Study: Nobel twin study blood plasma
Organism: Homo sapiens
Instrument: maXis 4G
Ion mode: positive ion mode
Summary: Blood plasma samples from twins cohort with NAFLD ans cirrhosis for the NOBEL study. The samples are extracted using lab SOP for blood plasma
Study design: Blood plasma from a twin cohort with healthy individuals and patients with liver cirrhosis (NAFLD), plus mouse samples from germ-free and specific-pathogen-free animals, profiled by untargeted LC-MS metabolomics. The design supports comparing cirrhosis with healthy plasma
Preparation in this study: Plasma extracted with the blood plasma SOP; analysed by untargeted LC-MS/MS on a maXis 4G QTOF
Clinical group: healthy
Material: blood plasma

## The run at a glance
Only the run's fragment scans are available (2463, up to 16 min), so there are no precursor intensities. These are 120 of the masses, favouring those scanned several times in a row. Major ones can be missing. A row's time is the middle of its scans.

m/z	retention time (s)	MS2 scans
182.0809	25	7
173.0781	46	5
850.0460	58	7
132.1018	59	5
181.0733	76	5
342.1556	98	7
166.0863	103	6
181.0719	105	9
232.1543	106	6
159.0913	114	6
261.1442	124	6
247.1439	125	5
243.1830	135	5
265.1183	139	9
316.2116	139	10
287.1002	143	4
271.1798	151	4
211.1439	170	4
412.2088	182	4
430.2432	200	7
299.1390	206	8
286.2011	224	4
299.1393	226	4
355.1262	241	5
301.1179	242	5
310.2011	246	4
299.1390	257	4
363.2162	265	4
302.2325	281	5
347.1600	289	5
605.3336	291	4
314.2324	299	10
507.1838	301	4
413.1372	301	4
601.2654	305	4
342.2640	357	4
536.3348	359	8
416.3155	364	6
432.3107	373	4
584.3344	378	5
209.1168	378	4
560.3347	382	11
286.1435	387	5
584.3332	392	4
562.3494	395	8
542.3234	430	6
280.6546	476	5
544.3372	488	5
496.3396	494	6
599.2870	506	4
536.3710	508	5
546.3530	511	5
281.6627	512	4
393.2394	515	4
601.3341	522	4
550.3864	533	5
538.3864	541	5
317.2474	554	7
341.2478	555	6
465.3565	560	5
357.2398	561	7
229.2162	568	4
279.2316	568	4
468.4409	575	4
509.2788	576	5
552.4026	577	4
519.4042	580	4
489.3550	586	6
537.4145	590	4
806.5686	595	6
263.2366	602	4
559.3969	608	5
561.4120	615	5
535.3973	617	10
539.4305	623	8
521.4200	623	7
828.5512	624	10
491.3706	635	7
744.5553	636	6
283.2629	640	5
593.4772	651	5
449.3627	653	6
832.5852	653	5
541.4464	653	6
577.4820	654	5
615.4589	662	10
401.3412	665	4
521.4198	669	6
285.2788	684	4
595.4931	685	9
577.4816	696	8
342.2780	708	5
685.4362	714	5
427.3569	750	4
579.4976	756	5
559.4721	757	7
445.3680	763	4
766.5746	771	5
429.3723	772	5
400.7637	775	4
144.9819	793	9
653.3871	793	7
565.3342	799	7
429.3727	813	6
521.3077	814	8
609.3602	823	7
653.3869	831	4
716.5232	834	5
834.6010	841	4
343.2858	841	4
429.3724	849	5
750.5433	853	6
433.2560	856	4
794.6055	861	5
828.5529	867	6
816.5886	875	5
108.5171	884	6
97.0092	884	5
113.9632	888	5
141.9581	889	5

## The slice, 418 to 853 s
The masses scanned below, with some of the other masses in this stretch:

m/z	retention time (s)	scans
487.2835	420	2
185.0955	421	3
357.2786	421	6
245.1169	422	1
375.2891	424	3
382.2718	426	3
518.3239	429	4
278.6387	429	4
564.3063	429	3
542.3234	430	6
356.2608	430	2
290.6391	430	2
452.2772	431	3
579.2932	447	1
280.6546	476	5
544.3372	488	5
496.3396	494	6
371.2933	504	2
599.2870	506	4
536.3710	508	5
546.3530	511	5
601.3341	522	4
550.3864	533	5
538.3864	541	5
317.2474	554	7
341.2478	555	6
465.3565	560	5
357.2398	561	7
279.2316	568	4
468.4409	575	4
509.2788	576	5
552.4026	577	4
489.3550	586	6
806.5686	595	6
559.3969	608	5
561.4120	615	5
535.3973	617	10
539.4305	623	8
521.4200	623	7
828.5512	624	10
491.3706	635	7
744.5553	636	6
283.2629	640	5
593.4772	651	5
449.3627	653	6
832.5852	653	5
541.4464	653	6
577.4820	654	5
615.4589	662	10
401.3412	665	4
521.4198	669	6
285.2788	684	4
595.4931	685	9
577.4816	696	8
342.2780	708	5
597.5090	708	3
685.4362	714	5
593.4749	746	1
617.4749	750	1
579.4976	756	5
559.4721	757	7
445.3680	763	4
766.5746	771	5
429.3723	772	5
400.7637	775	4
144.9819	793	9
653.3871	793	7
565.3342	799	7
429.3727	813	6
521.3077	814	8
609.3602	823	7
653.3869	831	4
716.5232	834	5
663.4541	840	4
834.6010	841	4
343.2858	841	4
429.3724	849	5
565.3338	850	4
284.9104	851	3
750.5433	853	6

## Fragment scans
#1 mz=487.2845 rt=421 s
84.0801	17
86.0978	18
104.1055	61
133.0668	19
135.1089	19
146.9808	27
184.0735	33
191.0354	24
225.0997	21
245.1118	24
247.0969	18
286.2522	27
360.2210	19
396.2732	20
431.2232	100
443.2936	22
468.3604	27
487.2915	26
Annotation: Mass differences fit CO2 to 443.2936. Low-mass fragments fit 84.0801 C5H10N+. Possible markers: 84.0801 (lysine or pipecolate immonium). Formula: undetermined. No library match.

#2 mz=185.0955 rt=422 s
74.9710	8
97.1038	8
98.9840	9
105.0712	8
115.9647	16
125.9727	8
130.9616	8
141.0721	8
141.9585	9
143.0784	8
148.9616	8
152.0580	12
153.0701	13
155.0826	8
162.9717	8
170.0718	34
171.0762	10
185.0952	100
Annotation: Mass differences fit CH4O to 153.0701. Best ion formula, uncertain: C13H13O+.

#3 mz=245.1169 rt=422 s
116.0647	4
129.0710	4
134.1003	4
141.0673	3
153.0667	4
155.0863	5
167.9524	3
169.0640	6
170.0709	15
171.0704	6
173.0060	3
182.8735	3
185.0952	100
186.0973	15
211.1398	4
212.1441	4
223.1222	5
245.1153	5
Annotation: Mass differences fit C2H4O2 to 185.0952. Low-mass fragments fit 170.0709 C10H8N3+. Candidate ion formulas, none certain: C15H17O3+, score 0.11. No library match.

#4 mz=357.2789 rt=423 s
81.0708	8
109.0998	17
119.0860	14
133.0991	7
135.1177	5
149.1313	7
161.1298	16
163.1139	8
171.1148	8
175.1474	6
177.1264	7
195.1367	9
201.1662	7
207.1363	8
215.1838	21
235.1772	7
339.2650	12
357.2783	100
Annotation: Fragment formulas: 195.1367 C12H19O2+, 177.1264 C12H17O+, 119.0860 C9H11+. Ion formula C24H37O2+; adduct and structure open.

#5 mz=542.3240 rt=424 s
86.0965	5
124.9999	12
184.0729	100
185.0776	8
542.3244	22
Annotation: Assigned product ions: 184.0729 C5H15NO4P+, 124.9999 C2H6O4P+. Probably LPC 20:5, C28H48NO7P, as [M+H]+. (p = 0.82)

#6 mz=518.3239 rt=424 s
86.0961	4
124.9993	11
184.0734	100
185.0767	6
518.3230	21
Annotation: Assigned product ions: 184.0734 C5H15NO4P+, 124.9993 C2H6O4P+. C26H49NO7P+; most likely C26H48NO7P as [M+H]+. No structure assigned. (p = 0.76) Likely class: Glycerophospholipids.

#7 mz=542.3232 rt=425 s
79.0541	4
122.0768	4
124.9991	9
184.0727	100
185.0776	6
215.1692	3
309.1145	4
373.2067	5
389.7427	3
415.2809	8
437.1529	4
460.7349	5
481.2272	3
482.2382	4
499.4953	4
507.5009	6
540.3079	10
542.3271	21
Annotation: Assigned ions: 415.2809 C19H44O7P+, 184.0727 C5H15NO4P+, 124.9991 C2H6O4P+, 79.0541 C6H7+. C28H49NO7P+; most likely C28H48NO7P as [M+H]+. No structure assigned. (p = 0.82) Likely class: Glycerophospholipids.

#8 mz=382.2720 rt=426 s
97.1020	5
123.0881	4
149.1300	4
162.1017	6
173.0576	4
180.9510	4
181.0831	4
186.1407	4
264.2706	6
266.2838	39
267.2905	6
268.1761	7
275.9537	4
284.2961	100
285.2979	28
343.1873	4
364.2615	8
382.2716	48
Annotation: Ion formula C18H41NO5P+; adduct and structure open. This scan alone may not settle the call.

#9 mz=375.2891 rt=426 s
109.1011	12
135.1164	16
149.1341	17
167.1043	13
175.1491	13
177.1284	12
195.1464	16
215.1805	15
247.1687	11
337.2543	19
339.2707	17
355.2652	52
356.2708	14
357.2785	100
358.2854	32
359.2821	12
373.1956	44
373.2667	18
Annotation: Mass differences fit H2O to 357.2785. Peaks explained: 357.2785 C24H37O2+, 135.1164 C10H15+, 109.1011 C8H13+. Ion formula C24H39O3+; adduct and structure open.

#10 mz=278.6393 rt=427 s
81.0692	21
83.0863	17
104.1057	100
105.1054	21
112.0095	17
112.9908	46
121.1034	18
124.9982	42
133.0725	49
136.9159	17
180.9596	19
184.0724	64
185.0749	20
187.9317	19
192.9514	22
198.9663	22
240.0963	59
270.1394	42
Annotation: Formula: undetermined. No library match.

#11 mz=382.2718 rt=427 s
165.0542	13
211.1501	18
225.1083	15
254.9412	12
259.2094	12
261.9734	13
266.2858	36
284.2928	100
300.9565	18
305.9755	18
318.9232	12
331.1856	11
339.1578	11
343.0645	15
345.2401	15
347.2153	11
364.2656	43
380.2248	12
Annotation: Ion formula C18H41NO5P+; adduct and structure open.

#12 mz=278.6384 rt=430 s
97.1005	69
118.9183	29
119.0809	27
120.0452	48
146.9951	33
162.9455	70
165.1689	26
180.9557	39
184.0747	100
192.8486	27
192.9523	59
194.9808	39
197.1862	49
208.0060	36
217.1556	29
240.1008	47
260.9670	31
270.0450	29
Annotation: Formula: undetermined. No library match.

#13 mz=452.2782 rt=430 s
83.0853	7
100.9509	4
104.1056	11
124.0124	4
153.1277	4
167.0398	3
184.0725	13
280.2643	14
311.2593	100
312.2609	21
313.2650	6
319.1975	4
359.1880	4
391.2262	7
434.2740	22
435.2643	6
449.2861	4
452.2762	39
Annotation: Mass differences fit C2H8NO4P to 311.2593. Ion formula C21H43NO7P+; adduct and structure open. This scan alone may not settle the call.

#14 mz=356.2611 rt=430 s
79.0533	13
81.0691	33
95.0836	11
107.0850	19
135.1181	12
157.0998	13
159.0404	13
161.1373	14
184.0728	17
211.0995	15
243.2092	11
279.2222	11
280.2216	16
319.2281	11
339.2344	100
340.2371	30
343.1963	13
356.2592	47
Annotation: Mass differences fit NH3 to 339.2344. Fragments: 339.2344 C20H35O2S+, 107.0850 C8H11+, 81.0691 C6H9+. Best ion formula, uncertain: C20H38NO2S+. (p = 0.57)

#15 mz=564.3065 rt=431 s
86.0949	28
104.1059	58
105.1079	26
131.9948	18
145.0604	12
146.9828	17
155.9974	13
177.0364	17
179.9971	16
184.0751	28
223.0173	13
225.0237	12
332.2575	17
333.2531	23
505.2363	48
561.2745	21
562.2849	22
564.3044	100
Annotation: Comes out with scan 5, and together they fit one molecule, C28H48NO7P, as [M+H]+ there and [M+Na]+ here. So this ion is probably C28H48NNaO7P+.

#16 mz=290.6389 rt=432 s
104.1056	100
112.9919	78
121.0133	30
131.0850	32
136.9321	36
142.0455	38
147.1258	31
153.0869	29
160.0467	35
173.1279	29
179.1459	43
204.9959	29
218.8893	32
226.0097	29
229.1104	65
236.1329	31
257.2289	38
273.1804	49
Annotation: Formula: undetermined. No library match.

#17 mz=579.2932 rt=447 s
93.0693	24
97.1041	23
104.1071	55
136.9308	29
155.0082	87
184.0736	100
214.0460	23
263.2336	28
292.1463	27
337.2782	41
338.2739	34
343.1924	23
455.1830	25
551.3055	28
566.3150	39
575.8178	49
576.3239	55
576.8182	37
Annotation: Low-mass fragments fit 104.1071 C5H14NO+, 93.0693 C7H9+. Possible markers: 104.1071 (choline). Formula: undetermined. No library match.

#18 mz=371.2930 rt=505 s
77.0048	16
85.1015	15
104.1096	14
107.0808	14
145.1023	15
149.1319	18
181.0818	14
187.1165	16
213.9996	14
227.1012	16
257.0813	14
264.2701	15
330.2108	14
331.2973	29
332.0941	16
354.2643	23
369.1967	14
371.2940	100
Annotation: Best ion formula, uncertain: C25H39O2+. This scan alone may not settle the call. Some main peaks are unassigned, so the spectrum may be mixed.

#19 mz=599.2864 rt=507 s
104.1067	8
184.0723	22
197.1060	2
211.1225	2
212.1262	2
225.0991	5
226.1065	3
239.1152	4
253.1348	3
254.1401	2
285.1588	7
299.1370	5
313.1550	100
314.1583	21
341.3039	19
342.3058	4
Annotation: Fragments: 299.1370 C17H19N2O3+, 285.1588 C17H21N2O2+, 104.1067 C5H14NO+. Ion formula C34H39N4O6+; adduct and structure open.

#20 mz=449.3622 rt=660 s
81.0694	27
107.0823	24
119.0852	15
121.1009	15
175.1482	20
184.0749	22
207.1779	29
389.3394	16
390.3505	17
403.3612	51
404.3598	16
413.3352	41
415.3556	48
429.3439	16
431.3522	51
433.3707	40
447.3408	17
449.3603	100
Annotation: Mass differences fit C2H4O2 to 389.3394. Low-mass fragments fit 121.1009 C9H13+, 119.0852 C9H11+, 81.0694 C6H9+. Formula: undetermined. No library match.

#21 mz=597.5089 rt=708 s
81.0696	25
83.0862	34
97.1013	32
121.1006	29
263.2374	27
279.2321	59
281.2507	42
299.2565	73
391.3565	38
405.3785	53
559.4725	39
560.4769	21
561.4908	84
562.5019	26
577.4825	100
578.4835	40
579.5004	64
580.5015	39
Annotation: Fragments: 391.3565 C26H47O2+, 299.2565 C18H35O3+, 279.2321 C18H31O2+, 121.1006 C9H13+, 97.1013 C7H13+, 83.0862 C6H11+. Best ion formula, uncertain: C36H69O6+.

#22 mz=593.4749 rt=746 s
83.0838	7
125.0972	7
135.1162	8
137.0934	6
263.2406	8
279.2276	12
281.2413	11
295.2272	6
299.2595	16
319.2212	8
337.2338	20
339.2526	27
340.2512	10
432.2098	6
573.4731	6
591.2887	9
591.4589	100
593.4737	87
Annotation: Best ion formula, uncertain: C36H65O6+. This scan alone may not settle the call.

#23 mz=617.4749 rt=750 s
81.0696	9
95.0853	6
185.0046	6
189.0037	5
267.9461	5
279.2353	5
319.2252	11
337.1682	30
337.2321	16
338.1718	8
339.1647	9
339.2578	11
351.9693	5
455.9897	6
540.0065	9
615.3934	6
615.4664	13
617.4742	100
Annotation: Best ion formula, uncertain: C36H66NaO6+. This ion alone may not settle the call.

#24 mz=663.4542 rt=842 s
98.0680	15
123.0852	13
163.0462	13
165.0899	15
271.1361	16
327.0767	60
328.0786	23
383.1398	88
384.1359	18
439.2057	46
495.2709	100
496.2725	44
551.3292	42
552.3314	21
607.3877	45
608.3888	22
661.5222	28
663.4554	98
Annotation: Fragment formulas: 607.3877 C38H56O4P+, 383.1398 C22H24O4P+, 327.0767 C18H16O4P+. Ion formula C42H64O4P+; adduct and structure open.

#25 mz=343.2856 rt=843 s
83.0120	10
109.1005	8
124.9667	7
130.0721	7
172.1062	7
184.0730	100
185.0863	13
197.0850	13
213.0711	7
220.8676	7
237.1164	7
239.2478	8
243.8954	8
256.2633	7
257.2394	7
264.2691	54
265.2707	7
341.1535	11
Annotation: Low-mass fragments fit 109.1005 C8H13+, 83.0120 C4H3O2+. Formula: undetermined. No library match.

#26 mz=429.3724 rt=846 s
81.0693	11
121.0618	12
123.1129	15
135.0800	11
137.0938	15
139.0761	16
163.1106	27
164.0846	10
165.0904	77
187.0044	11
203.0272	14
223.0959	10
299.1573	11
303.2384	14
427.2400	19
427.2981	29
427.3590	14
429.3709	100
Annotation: Peaks explained: 165.0904 C10H13O2+, 163.1106 C11H15O+. Best ion formula, uncertain: C29H49O2+.

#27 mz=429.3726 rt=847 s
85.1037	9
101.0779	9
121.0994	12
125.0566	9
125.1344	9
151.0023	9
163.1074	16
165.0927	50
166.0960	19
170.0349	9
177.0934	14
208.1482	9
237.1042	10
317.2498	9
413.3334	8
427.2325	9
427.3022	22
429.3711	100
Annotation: Best ion formula, uncertain: C29H49O2+.

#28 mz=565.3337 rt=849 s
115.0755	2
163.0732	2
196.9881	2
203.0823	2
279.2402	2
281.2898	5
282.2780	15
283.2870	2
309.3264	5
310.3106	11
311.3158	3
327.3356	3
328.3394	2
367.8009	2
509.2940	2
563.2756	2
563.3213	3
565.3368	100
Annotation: Low-mass fragments fit 115.0755 C6H11O2+. Formula: undetermined. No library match.

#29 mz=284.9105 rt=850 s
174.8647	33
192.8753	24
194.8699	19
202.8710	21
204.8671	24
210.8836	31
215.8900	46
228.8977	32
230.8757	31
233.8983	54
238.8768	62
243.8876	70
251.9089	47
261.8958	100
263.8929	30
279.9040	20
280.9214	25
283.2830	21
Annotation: Reads as inorganic or metal-containing ion. (p = 0.65)

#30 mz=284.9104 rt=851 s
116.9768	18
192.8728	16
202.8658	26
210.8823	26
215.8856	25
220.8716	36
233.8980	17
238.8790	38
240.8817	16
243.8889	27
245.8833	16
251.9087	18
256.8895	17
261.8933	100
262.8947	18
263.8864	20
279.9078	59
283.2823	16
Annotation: Reads as inorganic or metal-containing ion. (p = 0.65)

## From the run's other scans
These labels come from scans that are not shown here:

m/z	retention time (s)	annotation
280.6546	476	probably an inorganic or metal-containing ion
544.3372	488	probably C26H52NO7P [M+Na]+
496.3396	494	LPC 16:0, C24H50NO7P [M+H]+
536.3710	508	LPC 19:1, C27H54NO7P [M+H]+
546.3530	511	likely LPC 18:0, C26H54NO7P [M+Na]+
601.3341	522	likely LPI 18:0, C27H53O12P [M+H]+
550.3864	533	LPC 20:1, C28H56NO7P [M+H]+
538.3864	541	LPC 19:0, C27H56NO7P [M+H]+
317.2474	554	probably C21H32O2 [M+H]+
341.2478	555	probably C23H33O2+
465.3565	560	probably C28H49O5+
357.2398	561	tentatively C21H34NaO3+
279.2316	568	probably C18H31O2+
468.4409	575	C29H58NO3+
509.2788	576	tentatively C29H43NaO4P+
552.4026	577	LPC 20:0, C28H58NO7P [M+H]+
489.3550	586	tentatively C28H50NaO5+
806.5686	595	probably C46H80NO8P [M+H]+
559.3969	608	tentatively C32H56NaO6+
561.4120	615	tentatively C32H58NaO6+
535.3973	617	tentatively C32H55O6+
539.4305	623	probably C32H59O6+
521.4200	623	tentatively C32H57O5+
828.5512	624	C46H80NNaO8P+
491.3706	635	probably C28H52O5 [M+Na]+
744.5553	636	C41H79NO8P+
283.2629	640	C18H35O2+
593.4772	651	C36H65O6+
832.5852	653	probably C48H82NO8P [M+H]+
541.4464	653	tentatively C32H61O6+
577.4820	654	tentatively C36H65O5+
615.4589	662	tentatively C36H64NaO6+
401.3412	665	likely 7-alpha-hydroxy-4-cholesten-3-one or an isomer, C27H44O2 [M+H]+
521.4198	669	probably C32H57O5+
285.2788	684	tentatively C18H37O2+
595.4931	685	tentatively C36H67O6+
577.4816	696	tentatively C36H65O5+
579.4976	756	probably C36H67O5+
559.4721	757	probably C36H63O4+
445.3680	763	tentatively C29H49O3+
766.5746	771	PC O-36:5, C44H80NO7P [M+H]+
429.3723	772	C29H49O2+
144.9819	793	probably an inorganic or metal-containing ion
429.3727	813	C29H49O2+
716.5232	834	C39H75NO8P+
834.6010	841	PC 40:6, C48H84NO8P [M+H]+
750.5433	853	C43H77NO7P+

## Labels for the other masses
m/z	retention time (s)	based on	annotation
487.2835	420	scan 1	not assigned
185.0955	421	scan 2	tentatively C13H13O+
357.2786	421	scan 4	probably C24H37O2+
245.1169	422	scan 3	not assigned
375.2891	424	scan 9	probably C24H39O3+
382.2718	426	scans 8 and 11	probably C18H41NO5P+
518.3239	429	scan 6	probably C26H48NO7P [M+H]+
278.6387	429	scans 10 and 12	not assigned
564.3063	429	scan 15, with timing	probably [M+Na]+ of the molecule that gives 542.3234 (likely LPC 20:5)
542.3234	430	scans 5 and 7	likely LPC 20:5, C28H48NO7P [M+H]+
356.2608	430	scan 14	tentatively C20H38NO2S+
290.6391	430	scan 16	not assigned
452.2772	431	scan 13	probably C21H43NO7P+
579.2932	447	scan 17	not assigned
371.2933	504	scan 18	tentatively C25H39O2+ (the spectrum may be mixed)
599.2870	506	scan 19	probably C34H39N4O6+
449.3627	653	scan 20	not assigned
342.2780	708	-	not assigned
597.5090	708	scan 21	tentatively C36H69O6+
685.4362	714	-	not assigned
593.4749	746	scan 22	tentatively C36H65O6+
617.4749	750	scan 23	tentatively C36H66NaO6+
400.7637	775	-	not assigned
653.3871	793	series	likely an ethoxylated polymer, in a series with steps of C2H4O
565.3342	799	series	likely an ethoxylated polymer, in a series with steps of C2H4O
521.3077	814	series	likely an ethoxylated polymer, in a series with steps of C2H4O
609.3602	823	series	likely an ethoxylated polymer, in a series with steps of C2H4O
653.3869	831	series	likely an ethoxylated polymer, in a series with steps of C2H4O
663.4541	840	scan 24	probably C42H64O4P+
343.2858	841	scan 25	not assigned
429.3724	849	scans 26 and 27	tentatively C29H49O2+
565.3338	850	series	likely an ethoxylated polymer, in a series with steps of C2H4O
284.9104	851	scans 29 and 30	probably an inorganic or metal-containing ion

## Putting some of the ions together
- At 430 s, 2 masses probably come from one molecule, likely LPC 20:5 (C28H48NO7P): 542.3234 [M+H]+ and 564.3063 [M+Na]+.